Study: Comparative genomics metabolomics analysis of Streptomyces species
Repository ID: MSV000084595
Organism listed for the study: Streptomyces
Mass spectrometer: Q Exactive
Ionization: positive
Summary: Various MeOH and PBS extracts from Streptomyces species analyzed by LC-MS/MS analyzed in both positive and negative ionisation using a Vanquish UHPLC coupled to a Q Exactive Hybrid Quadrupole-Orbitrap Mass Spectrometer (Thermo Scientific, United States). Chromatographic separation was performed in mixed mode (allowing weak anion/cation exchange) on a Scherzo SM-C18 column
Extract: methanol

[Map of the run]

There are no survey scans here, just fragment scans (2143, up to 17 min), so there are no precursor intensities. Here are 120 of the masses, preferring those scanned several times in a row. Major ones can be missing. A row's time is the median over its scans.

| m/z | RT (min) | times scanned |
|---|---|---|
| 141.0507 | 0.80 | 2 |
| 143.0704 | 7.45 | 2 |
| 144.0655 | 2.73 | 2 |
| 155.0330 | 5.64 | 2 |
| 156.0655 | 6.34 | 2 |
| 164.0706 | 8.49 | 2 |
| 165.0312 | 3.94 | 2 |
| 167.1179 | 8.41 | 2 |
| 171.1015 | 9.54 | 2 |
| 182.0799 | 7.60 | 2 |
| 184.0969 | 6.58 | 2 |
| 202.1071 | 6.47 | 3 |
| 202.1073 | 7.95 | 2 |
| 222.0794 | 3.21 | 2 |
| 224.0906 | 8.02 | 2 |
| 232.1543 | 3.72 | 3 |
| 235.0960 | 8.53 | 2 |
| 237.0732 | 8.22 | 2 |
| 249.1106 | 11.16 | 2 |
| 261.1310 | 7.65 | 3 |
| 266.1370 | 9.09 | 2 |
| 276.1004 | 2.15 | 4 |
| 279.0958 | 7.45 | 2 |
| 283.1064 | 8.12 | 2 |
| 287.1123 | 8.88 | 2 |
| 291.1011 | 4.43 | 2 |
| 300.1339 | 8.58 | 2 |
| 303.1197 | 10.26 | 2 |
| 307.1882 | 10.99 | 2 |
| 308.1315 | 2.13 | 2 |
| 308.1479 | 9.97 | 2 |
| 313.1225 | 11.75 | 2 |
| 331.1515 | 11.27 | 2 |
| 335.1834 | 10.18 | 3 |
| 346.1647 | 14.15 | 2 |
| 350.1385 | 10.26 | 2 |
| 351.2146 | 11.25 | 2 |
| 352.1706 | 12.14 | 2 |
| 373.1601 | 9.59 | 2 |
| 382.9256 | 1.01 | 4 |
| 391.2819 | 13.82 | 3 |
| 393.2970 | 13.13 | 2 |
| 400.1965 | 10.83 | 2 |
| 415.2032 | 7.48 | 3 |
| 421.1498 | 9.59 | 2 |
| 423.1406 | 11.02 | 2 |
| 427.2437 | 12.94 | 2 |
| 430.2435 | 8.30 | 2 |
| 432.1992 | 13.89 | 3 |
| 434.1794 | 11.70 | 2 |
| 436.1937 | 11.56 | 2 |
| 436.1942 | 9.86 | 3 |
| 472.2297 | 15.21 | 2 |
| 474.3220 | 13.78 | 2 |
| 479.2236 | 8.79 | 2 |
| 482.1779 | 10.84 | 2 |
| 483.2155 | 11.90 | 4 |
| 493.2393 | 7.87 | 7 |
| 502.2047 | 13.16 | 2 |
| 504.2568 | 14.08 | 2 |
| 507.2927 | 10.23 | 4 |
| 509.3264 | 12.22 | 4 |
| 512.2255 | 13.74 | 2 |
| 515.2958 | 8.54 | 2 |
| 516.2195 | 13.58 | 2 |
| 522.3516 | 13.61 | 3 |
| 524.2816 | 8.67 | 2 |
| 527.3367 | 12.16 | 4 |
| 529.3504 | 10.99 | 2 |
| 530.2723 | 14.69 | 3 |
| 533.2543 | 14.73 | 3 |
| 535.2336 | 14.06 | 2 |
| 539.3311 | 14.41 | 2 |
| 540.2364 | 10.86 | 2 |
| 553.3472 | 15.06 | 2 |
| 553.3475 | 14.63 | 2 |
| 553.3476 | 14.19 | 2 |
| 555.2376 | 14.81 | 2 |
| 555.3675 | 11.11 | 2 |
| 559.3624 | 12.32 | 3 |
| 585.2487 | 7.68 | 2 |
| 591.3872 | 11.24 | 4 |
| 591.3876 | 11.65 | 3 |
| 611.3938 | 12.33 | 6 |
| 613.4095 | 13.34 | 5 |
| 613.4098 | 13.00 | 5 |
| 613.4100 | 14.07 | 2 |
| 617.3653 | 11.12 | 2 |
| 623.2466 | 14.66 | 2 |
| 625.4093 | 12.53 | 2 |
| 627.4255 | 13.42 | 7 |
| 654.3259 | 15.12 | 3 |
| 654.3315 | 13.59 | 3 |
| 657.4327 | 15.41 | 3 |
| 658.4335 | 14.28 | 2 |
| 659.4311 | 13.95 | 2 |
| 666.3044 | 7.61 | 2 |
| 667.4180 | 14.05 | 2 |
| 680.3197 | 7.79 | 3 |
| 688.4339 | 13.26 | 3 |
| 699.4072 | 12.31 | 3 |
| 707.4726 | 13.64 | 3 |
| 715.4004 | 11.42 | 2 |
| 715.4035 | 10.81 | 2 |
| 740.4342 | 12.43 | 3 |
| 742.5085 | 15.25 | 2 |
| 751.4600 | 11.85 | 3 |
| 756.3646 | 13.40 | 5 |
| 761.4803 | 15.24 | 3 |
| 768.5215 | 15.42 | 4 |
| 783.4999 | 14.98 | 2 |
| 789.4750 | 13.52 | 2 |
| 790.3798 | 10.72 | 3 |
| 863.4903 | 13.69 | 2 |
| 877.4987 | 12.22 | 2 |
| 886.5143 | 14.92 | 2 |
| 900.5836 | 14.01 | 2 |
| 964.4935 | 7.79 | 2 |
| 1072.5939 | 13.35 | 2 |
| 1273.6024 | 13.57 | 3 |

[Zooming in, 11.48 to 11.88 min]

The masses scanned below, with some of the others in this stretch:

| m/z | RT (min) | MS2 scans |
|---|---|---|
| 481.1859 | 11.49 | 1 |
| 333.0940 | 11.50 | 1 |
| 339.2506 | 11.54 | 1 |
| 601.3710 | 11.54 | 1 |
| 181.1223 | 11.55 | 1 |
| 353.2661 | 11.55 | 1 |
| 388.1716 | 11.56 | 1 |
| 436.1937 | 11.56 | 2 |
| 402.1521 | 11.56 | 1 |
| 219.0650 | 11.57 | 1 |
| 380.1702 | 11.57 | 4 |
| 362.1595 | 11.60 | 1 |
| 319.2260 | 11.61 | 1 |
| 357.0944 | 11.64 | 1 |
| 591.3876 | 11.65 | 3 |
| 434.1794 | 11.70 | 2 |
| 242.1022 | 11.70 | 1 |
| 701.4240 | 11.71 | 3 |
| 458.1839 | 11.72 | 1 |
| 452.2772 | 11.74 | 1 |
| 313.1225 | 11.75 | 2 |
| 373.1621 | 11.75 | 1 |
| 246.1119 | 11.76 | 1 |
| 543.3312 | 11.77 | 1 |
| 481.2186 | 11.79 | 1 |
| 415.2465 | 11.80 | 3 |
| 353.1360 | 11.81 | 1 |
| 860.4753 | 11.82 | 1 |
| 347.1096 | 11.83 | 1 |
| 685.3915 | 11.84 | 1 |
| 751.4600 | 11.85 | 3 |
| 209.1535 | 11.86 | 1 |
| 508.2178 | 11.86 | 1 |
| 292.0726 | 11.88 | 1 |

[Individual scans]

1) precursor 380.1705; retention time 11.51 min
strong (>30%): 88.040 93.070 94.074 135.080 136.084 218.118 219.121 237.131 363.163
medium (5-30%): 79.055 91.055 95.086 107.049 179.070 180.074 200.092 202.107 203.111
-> Best ion formula, uncertain: C19H26NO7+.
Peaks: 79.055 C6H7+ | 88.040 C3H6NO2+ | 91.055 C7H7+ | 93.070 C7H9+ | 95.086 C7H11+ | 107.049 C7H7O+ | 135.080 C9H11O+ | 179.070 C10H11O3+ | 200.092 C9H14NO4+ (loss of C10H12O3) | 202.107 C9H16NO4+ (loss of C10H10O3) | 218.118 C13H16NO2+ (loss of C6H10O5)

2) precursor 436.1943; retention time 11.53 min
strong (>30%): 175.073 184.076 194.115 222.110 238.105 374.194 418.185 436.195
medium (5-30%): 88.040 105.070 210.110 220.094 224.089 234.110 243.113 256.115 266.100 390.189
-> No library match. Tentative formulas, best first: C20H31NNaO8+ 0.89. The first would be C20H31NO8 as [M+Na]+. If C20H31NNaO8+: assigned ions: 418.185 C20H29NNaO7+, 390.189 C19H29NNaO6+, 374.194 C19H29NNaO5+, 266.100 C11H17NNaO5+, 256.115 C10H19NNaO5+, 238.105 C10H17NNaO4+, 234.110 C11H17NNaO3+, 224.089 C9H15NNaO4+, 222.110 C10H17NNaO3+, 220.094 C10H15NNaO3+, 210.110 C9H17NNaO3+, 194.115 C9H17NNaO2+, 184.076 C12H10NO+, 175.073 C9H12NaO2+, 105.070 C8H9+, 88.040 C3H6NO2+. Losses from the precursor: H2O to 418.185.

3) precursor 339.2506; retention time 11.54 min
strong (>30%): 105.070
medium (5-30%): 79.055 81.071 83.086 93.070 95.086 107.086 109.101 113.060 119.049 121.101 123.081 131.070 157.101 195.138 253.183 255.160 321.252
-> Best ion formula, uncertain: C18H36NaO4+. The call may need more than this one scan.
Possible structures for C18H36O4 [M+Na]+ (probability): 9,10-Dihydroxystearic acid, CCCCCCCCC(O)C(O)CCCCCCCC(=O)O 13% | none of these 87%
Peaks: 79.055 C6H7+ | 81.071 C6H9+ | 83.086 C6H11+ | 93.070 C7H9+ | 95.086 C7H11+ | 105.070 C8H9+ | 107.086 C8H11+ | 109.101 C8H13+ | 113.060 C6H9O2+ | 121.101 C9H13+ | 123.081 C8H11O+ | 131.070 C6H11O3+

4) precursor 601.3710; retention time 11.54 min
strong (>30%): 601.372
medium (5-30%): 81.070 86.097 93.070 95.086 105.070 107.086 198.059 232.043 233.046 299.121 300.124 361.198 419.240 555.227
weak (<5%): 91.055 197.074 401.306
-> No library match. No confident formula. Low-mass fragments fit 107.086 C8H11+, 105.070 C8H9+, 95.086 C7H11+, 93.070 C7H9+, 91.055 C7H7+, 86.097 C5H12N+, 81.070 C6H9+. Commonly read as 86.097 (leucine or isoleucine immonium), though other structures fit.

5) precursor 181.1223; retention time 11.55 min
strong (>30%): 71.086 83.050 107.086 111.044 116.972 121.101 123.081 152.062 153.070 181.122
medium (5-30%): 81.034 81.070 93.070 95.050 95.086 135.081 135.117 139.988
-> Ion C11H17O2+, likely [M+H]+ of C11H16O2; structure open.
Peaks: 71.086 C5H11+ (loss of C6H6O2) | 81.034 C5H5O+ (loss of C6H12O) | 81.070 C6H9+ (loss of C5H8O2) | 83.050 C5H7O+ (loss of C6H10O) | 93.070 C7H9+ (loss of C4H8O2) | 95.050 C6H7O+ (loss of C5H10O) | 95.086 C7H11+ (loss of C4H6O2) | 107.086 C8H11+ (loss of C3H6O2) | 111.044 C6H7O2+ (loss of C5H10) | 121.101 C9H13+ (loss of C2H4O2) | 123.081 C8H11O+ (loss of C3H6O) | 135.081 C9H11O+ (loss of C2H6O) | 135.117 C10H15+ (loss of CH2O2) | 181.122 C11H17O2+ precursor

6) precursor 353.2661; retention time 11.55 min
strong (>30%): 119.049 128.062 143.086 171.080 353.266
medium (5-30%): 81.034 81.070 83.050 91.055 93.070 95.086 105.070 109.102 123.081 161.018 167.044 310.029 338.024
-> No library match. No confident formula. Low-mass fragments fit 143.086 C11H11+, 123.081 C8H11O+, 109.102 C8H13+, 105.070 C8H9+, 95.086 C7H11+, 93.070 C7H9+, 91.055 C7H7+, 83.050 C5H7O+, 81.070 C6H9+, 81.034 C5H5O+.

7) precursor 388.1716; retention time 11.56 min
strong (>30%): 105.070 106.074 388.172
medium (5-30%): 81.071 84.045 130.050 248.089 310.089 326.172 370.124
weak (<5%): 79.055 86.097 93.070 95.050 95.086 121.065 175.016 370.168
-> Best ion formula, uncertain: C19H27NNaO6+. This scan alone may not settle the call.
Possible structures for C19H27NO6 [M+Na]+ (probability): Harzianic acid, CCCC=CC=CC(O)=C1C(=O)C(CC(O)(C(=O)O)C(C)C)N(C)C1=O 24% | none of these 76%
Peaks: 79.055 C6H7+ | 81.071 C6H9+ | 84.045 C4H6NO+ | 86.097 C5H12N+ | 93.070 C7H9+ | 95.050 C6H7O+ | 95.086 C7H11+ | 105.070 C8H9+ | 130.050 C5H8NO3+ | 248.089 C11H15NNaO4+ (loss of C8H12O2) | 388.172 C19H27NNaO6+ precursor

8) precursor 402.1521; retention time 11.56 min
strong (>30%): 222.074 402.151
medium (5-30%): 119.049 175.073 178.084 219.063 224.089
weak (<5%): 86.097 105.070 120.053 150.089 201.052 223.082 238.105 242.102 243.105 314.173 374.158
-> Best ion formula, uncertain: C19H25NNaO7+. Another ion of the same compound would help confirm this.
Peaks: 86.097 C5H12N+ | 105.070 C8H9+ | 119.049 C8H7O+ | 150.089 C7H13NNaO+ | 175.073 C9H12NaO2+ | 178.084 C8H13NNaO2+ | 201.052 C10H10NaO3+ | 219.063 C10H12NaO4+ (loss of C9H13NO3) | 222.074 C9H13NNaO4+ (loss of C10H12O3) | 223.082 C8H15O7+ (loss of C11H10NNa) | 224.089 C9H15NNaO4+ (loss of C10H10O3) | 238.105 C10H17NNaO4+ (loss of C9H8O3) | 314.173 C17H25NNaO3+ (loss of C2O4) | 374.158 C18H25NNaO6+ (loss of CO) | 402.151 C19H25NNaO7+ precursor

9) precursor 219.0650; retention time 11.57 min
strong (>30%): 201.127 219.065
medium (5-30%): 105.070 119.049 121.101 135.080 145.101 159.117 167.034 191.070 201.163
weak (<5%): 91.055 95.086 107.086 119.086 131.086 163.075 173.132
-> Composition C12H11O4+; not identified further.

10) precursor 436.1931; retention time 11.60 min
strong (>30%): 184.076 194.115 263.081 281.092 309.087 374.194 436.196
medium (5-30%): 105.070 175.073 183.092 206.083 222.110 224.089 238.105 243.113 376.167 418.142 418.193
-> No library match. No confident formula. Low-mass fragments fit 105.070 C8H9+.

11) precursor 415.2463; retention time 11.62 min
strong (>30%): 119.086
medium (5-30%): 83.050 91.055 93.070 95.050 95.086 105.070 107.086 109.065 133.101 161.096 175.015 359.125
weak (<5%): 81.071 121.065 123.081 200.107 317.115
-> Best ion formula, uncertain: C25H35O5+. This scan alone may not settle the call.
Possible structures (probability): CC12CCC(OC=O)CC1CCC1C2CCC2(C)C(c3ccc(=O)oc3)CCC12O as [M+H]+ 12% | COCc1cccc(CC(O)C=CC2C(O)CC(=O)C2CCCCCCC(=O)OC)c1 as [M+H-H2O]+ 3% | none of these 85%
Peaks: 83.050 C5H7O+ | 91.055 C7H7+ | 93.070 C7H9+ | 95.050 C6H7O+ | 95.086 C7H11+ | 105.070 C8H9+ | 107.086 C8H11+ | 109.065 C7H9O+ | 119.086 C9H11+ | 123.081 C8H11O+ | 133.101 C10H13+ | 161.096 C11H13O+

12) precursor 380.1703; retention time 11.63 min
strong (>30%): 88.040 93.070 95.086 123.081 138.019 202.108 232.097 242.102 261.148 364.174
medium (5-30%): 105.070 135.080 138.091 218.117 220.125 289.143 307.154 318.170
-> Ion C19H26NO7+, likely [M+H]+ of C19H25NO7; structure open.
Peaks: 88.040 C3H6NO2+ | 93.070 C7H9+ | 95.086 C7H11+ | 105.070 C8H9+ | 123.081 C8H11O+ | 135.080 C9H11O+ | 138.019 C6H4NO3+ | 138.091 C8H12NO+ | 202.108 C9H16NO4+ (loss of C10H10O3) | 220.125 C17H16+• | 232.097 C13H14NO3+ (loss of C6H12O4) | 242.102 C11H16NO5+ (loss of C8H10O2) | 261.148 C16H21O3+ (loss of C3H5NO4) | 289.143 C17H21O4+ (loss of C2H5NO3) | 307.154 C17H23O5+ (loss of C2H3NO2) | 318.170 C18H24NO4+ (loss of CH2O3)

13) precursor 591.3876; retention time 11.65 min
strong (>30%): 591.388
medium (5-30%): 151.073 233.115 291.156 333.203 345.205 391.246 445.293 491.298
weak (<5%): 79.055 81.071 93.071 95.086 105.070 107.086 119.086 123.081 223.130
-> Ion C32H56NaO8+, likely [M+Na]+ of C32H56O8; structure open. This scan alone may not settle the call.
Peaks: 79.055 C6H7+ | 81.071 C6H9+ | 93.071 C7H9+ | 95.086 C7H11+ | 105.070 C8H9+ | 107.086 C8H11+ | 119.086 C9H11+ | 123.081 C8H11O+ | 151.073 C7H12NaO2+ | 223.130 C11H20NaO3+ | 233.115 C12H18NaO3+ | 291.156 C15H24NaO4+ | 333.203 C18H30NaO4+ | 345.205 C19H30NaO4+ | 391.246 C21H36NaO5+ | 445.293 C25H42NaO5+ (loss of C7H14O3) | 491.298 C26H44NaO7+ (loss of C6H12O) | 591.388 C32H56NaO8+ precursor

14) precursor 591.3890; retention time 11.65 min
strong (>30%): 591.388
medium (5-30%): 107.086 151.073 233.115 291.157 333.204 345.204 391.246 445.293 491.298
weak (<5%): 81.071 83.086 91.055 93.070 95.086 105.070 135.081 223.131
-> Ion C32H56NaO8+, likely [M+Na]+ of C32H56O8; structure open. This scan alone may not settle the call.
Peaks: 81.071 C6H9+ | 83.086 C6H11+ | 91.055 C7H7+ | 93.070 C7H9+ | 95.086 C7H11+ | 105.070 C8H9+ | 107.086 C8H11+ | 135.081 C9H11O+ | 151.073 C7H12NaO2+ | 223.131 C11H20NaO3+ | 233.115 C12H18NaO3+ | 291.157 C15H24NaO4+ | 333.204 C18H30NaO4+ | 345.204 C19H30NaO4+ | 391.246 C21H36NaO5+ | 445.293 C25H42NaO5+ (loss of C7H14O3) | 491.298 C26H44NaO7+ (loss of C6H12O) | 591.388 C32H56NaO8+ precursor

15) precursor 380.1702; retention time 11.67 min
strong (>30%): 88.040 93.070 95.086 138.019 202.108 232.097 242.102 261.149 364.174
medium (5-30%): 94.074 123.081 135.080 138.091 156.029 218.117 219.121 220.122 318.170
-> Ion C19H26NO7+, likely [M+H]+ of C19H25NO7; structure open.
Peaks: 88.040 C3H6NO2+ | 93.070 C7H9+ | 95.086 C7H11+ | 123.081 C8H11O+ | 135.080 C9H11O+ | 138.019 C6H4NO3+ | 138.091 C8H12NO+ | 156.029 C6H6NO4+ | 202.108 C9H16NO4+ (loss of C10H10O3) | 232.097 C13H14NO3+ (loss of C6H12O4) | 242.102 C11H16NO5+ (loss of C8H10O2) | 261.149 C16H21O3+ (loss of C3H5NO4) | 318.170 C18H24NO4+ (loss of CH2O3)

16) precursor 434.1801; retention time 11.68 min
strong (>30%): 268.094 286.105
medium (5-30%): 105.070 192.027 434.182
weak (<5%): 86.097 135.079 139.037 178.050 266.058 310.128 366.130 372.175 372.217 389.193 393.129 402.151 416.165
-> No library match. No confident formula. Low-mass fragments fit 105.070 C8H9+.

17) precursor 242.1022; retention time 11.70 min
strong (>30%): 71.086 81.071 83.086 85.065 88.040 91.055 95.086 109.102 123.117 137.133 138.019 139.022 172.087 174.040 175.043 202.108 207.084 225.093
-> Best ion formula, uncertain: C11H16NO5+.
Peaks: 71.086 C5H11+ (loss of C6H5NO5) | 81.071 C6H9+ (loss of C5H7NO5) | 83.086 C6H11+ (loss of C5H5NO5) | 85.065 C5H9O+ (loss of C6H7NO4) | 88.040 C3H6NO2+ (loss of C8H10O3) | 91.055 C7H7+ (loss of C4H9NO5) | 95.086 C7H11+ (loss of C4H5NO5) | 109.102 C8H13+ (loss of C3H3NO5) | 123.117 C9H15+ (loss of C2HNO5) | 138.019 C6H4NO3+ (loss of C5H12O2) | 174.040 C6H8NO5+ (loss of C5H8)

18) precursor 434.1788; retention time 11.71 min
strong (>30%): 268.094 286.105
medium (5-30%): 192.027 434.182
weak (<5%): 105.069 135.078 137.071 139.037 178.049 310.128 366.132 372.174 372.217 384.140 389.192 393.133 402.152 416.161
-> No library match. Tentative formulas, best first: C20H29NNaO8+ 0.22.

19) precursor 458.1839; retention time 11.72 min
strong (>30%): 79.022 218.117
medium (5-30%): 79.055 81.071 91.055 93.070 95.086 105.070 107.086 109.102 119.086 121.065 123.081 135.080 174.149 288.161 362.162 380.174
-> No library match. Tentative formulas, best first: C21H32NO8S+ 0.73. If C21H32NO8S+: fragment formulas: 362.162 C19H24NO6+, 288.161 C17H22NO3+, 218.117 C13H16NO2+, 174.149 C9H20NO2+, 135.080 C9H11O+, 123.081 C8H11O+, 121.065 C8H9O+, 119.086 C9H11+, 109.102 C8H13+, 107.086 C8H11+, 105.070 C8H9+, 95.086 C7H11+, 93.070 C7H9+, 91.055 C7H7+, 81.071 C6H9+, 79.055 C6H7+, 79.022 C2H7OS+.

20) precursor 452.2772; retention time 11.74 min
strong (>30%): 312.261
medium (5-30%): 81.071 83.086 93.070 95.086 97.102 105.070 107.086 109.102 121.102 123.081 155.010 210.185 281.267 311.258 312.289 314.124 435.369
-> Best ion formula, uncertain: C21H43NO7P+.

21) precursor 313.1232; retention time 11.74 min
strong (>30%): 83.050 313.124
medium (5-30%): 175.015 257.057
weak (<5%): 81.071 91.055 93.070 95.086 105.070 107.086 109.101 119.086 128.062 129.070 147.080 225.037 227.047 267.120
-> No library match. Tentative formulas, best first: C10H21N2O9+ 0.33; C22H17O2+ 0.24. Low-mass fragments fit 83.050 C5H7O+.

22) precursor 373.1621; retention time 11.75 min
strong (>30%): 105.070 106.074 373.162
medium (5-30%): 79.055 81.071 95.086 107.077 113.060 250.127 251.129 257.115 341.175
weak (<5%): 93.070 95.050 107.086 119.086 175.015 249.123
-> Ion C19H26NaO6+, likely [M+Na]+ of C19H26O6; structure open.
Peaks: 79.055 C6H7+ | 81.071 C6H9+ | 93.070 C7H9+ | 95.050 C6H7O+ | 95.086 C7H11+ | 105.070 C8H9+ | 107.086 C8H11+ | 113.060 C6H9O2+ | 119.086 C9H11+ | 251.129 C14H19O4+ (loss of C5H7NaO2) | 257.115 C14H18NaO3+ (loss of C5H8O3) | 373.162 C19H26NaO6+ precursor

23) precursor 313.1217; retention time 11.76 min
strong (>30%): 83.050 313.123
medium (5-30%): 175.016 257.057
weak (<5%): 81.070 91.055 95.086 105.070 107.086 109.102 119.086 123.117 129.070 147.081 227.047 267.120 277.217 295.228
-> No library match. Tentative formulas, best first: C22H17O2+ 0.57. Low-mass fragments fit 83.050 C5H7O+.

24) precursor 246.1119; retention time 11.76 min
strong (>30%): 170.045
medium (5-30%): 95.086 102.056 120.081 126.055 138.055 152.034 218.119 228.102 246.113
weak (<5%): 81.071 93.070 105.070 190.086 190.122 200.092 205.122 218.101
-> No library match. No confident formula. Low-mass fragments fit 138.055 C7H8NO2+, 126.055 C6H8NO2+, 120.081 C8H10N+, 102.056 C4H8NO2+, 95.086 C7H11+.

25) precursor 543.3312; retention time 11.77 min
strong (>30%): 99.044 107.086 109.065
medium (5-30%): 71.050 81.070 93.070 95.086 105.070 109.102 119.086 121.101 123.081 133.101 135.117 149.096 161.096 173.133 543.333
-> Best ion formula, uncertain: C30H48NaO7+. Another ion of the same compound would help confirm this.
Peaks: 71.050 C4H7O+ | 81.070 C6H9+ | 93.070 C7H9+ | 95.086 C7H11+ | 99.044 C5H7O2+ | 105.070 C8H9+ | 107.086 C8H11+ | 109.065 C7H9O+ | 109.102 C8H13+ | 119.086 C9H11+ | 121.101 C9H13+ | 123.081 C8H11O+ | 133.101 C10H13+ | 135.117 C10H15+ | 149.096 C10H13O+ | 161.096 C11H13O+ | 173.133 C13H17+ | 543.333 C30H48NaO7+ precursor

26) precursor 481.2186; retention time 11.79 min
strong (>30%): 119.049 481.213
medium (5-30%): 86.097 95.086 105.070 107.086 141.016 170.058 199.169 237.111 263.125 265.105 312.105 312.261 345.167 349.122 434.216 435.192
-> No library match. No confident formula. Low-mass fragments fit 107.086 C8H11+, 105.070 C8H9+, 95.086 C7H11+, 86.097 C5H12N+. Commonly read as 86.097 (leucine or isoleucine immonium), though other structures fit.

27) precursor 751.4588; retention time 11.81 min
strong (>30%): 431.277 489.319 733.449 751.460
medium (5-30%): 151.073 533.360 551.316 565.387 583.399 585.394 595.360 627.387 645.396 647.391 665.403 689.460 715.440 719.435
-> Best ion formula, uncertain: C39H68NaO12+.
Possible structures for C39H68O12 [M+Na]+ (probability): CCC1(C2OC(C3OC(CO)(OCCOC)C(C)CC3C)CC2C)CCC(C2(C)CCC3(CC(O)C(C)C(C(C)C(OC)C(C)C(=O)O)O3)O2)O1 10% | none of these 90%
Peaks: 151.073 C7H12NaO2+ | 431.277 C24H40NaO5+ | 489.319 C27H46NaO6+ | 689.460 C38H66NaO9+ (loss of CH2O3) | 719.435 C38H64NaO11+ (loss of CH4O) | 733.449 C39H66NaO11+ (loss of H2O) | 751.460 C39H68NaO12+ precursor

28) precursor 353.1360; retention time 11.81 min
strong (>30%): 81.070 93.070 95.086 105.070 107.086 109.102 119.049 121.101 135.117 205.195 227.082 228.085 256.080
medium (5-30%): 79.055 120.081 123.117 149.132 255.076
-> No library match. No confident formula. Low-mass fragments fit 149.132 C11H17+, 135.117 C10H15+, 123.117 C9H15+, 121.101 C9H13+, 120.081 C8H10N+, 109.102 C8H13+, 107.086 C8H11+, 105.070 C8H9+, 95.086 C7H11+, 93.070 C7H9+, 81.070 C6H9+, 79.055 C6H7+. Commonly read as 120.081 (phenylalanine immonium), though other structures fit.

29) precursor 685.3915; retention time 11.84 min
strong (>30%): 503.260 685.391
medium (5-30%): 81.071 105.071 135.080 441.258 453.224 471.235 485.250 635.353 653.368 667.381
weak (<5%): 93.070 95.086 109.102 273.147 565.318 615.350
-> Ion C37H58NaO10+, likely [M+Na]+ of C37H58O10; structure open.
Peaks: 81.071 C6H9+ | 93.070 C7H9+ | 95.086 C7H11+ | 105.071 C8H9+ | 109.102 C8H13+ | 135.080 C9H11O+ | 273.147 C15H22NaO3+ | 471.235 C25H36NaO7+ | 565.318 C34H45O7+ | 615.350 C33H52NaO9+ (loss of C4H6O) | 653.368 C36H54NaO9+ (loss of CH4O) | 667.381 C37H56NaO9+ (loss of H2O) | 685.391 C37H58NaO10+ precursor

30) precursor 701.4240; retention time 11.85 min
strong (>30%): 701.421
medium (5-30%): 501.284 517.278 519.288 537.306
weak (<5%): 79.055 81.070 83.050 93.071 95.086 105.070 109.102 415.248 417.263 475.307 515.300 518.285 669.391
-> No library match. No confident formula. Low-mass fragments fit 109.102 C8H13+, 105.070 C8H9+, 95.086 C7H11+, 83.050 C5H7O+, 81.070 C6H9+.

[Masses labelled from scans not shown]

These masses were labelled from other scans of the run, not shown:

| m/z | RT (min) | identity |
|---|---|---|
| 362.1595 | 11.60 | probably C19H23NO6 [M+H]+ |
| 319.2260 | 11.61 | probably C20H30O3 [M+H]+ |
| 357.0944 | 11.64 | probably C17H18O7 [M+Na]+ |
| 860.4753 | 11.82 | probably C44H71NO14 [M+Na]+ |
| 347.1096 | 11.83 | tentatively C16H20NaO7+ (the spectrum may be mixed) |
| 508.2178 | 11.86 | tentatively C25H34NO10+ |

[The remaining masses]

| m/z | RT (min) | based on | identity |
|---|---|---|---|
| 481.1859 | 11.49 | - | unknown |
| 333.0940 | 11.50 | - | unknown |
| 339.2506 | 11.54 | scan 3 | tentatively C18H36NaO4+ |
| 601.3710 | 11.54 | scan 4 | unknown |
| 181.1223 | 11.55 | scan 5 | probably C11H16O2 [M+H]+ |
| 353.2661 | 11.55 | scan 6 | unknown |
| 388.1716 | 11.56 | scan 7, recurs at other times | tentatively C19H27NNaO6+ (perhaps background, or a peak's tail) |
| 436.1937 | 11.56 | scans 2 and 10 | unknown |
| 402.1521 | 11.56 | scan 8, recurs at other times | tentatively C19H25NNaO7+ (perhaps background, or a peak's tail) |
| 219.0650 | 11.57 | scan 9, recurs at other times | probably C12H11O4+ (perhaps background, or a peak's tail) |
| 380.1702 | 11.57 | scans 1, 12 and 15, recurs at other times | probably C19H25NO7 [M+H]+ (perhaps background, or a peak's tail) |
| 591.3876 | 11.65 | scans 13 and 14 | probably C32H56O8 [M+Na]+ |
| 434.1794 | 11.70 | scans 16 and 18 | unknown |
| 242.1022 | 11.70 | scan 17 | tentatively C11H16NO5+ |
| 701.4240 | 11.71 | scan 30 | unknown |
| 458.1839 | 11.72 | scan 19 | unknown |
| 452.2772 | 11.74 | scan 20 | tentatively C21H43NO7P+ |
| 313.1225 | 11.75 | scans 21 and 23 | unknown |
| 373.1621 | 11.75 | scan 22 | probably C19H26O6 [M+Na]+ |
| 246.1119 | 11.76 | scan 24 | unknown |
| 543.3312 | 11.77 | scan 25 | tentatively C30H48NaO7+ |
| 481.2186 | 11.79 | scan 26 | unknown |
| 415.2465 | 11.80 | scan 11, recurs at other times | tentatively C25H35O5+ (perhaps background, or a peak's tail) |
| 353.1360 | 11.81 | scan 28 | unknown |
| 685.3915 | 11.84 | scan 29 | probably C37H58O10 [M+Na]+ |
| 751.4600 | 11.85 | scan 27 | tentatively C39H68NaO12+ |
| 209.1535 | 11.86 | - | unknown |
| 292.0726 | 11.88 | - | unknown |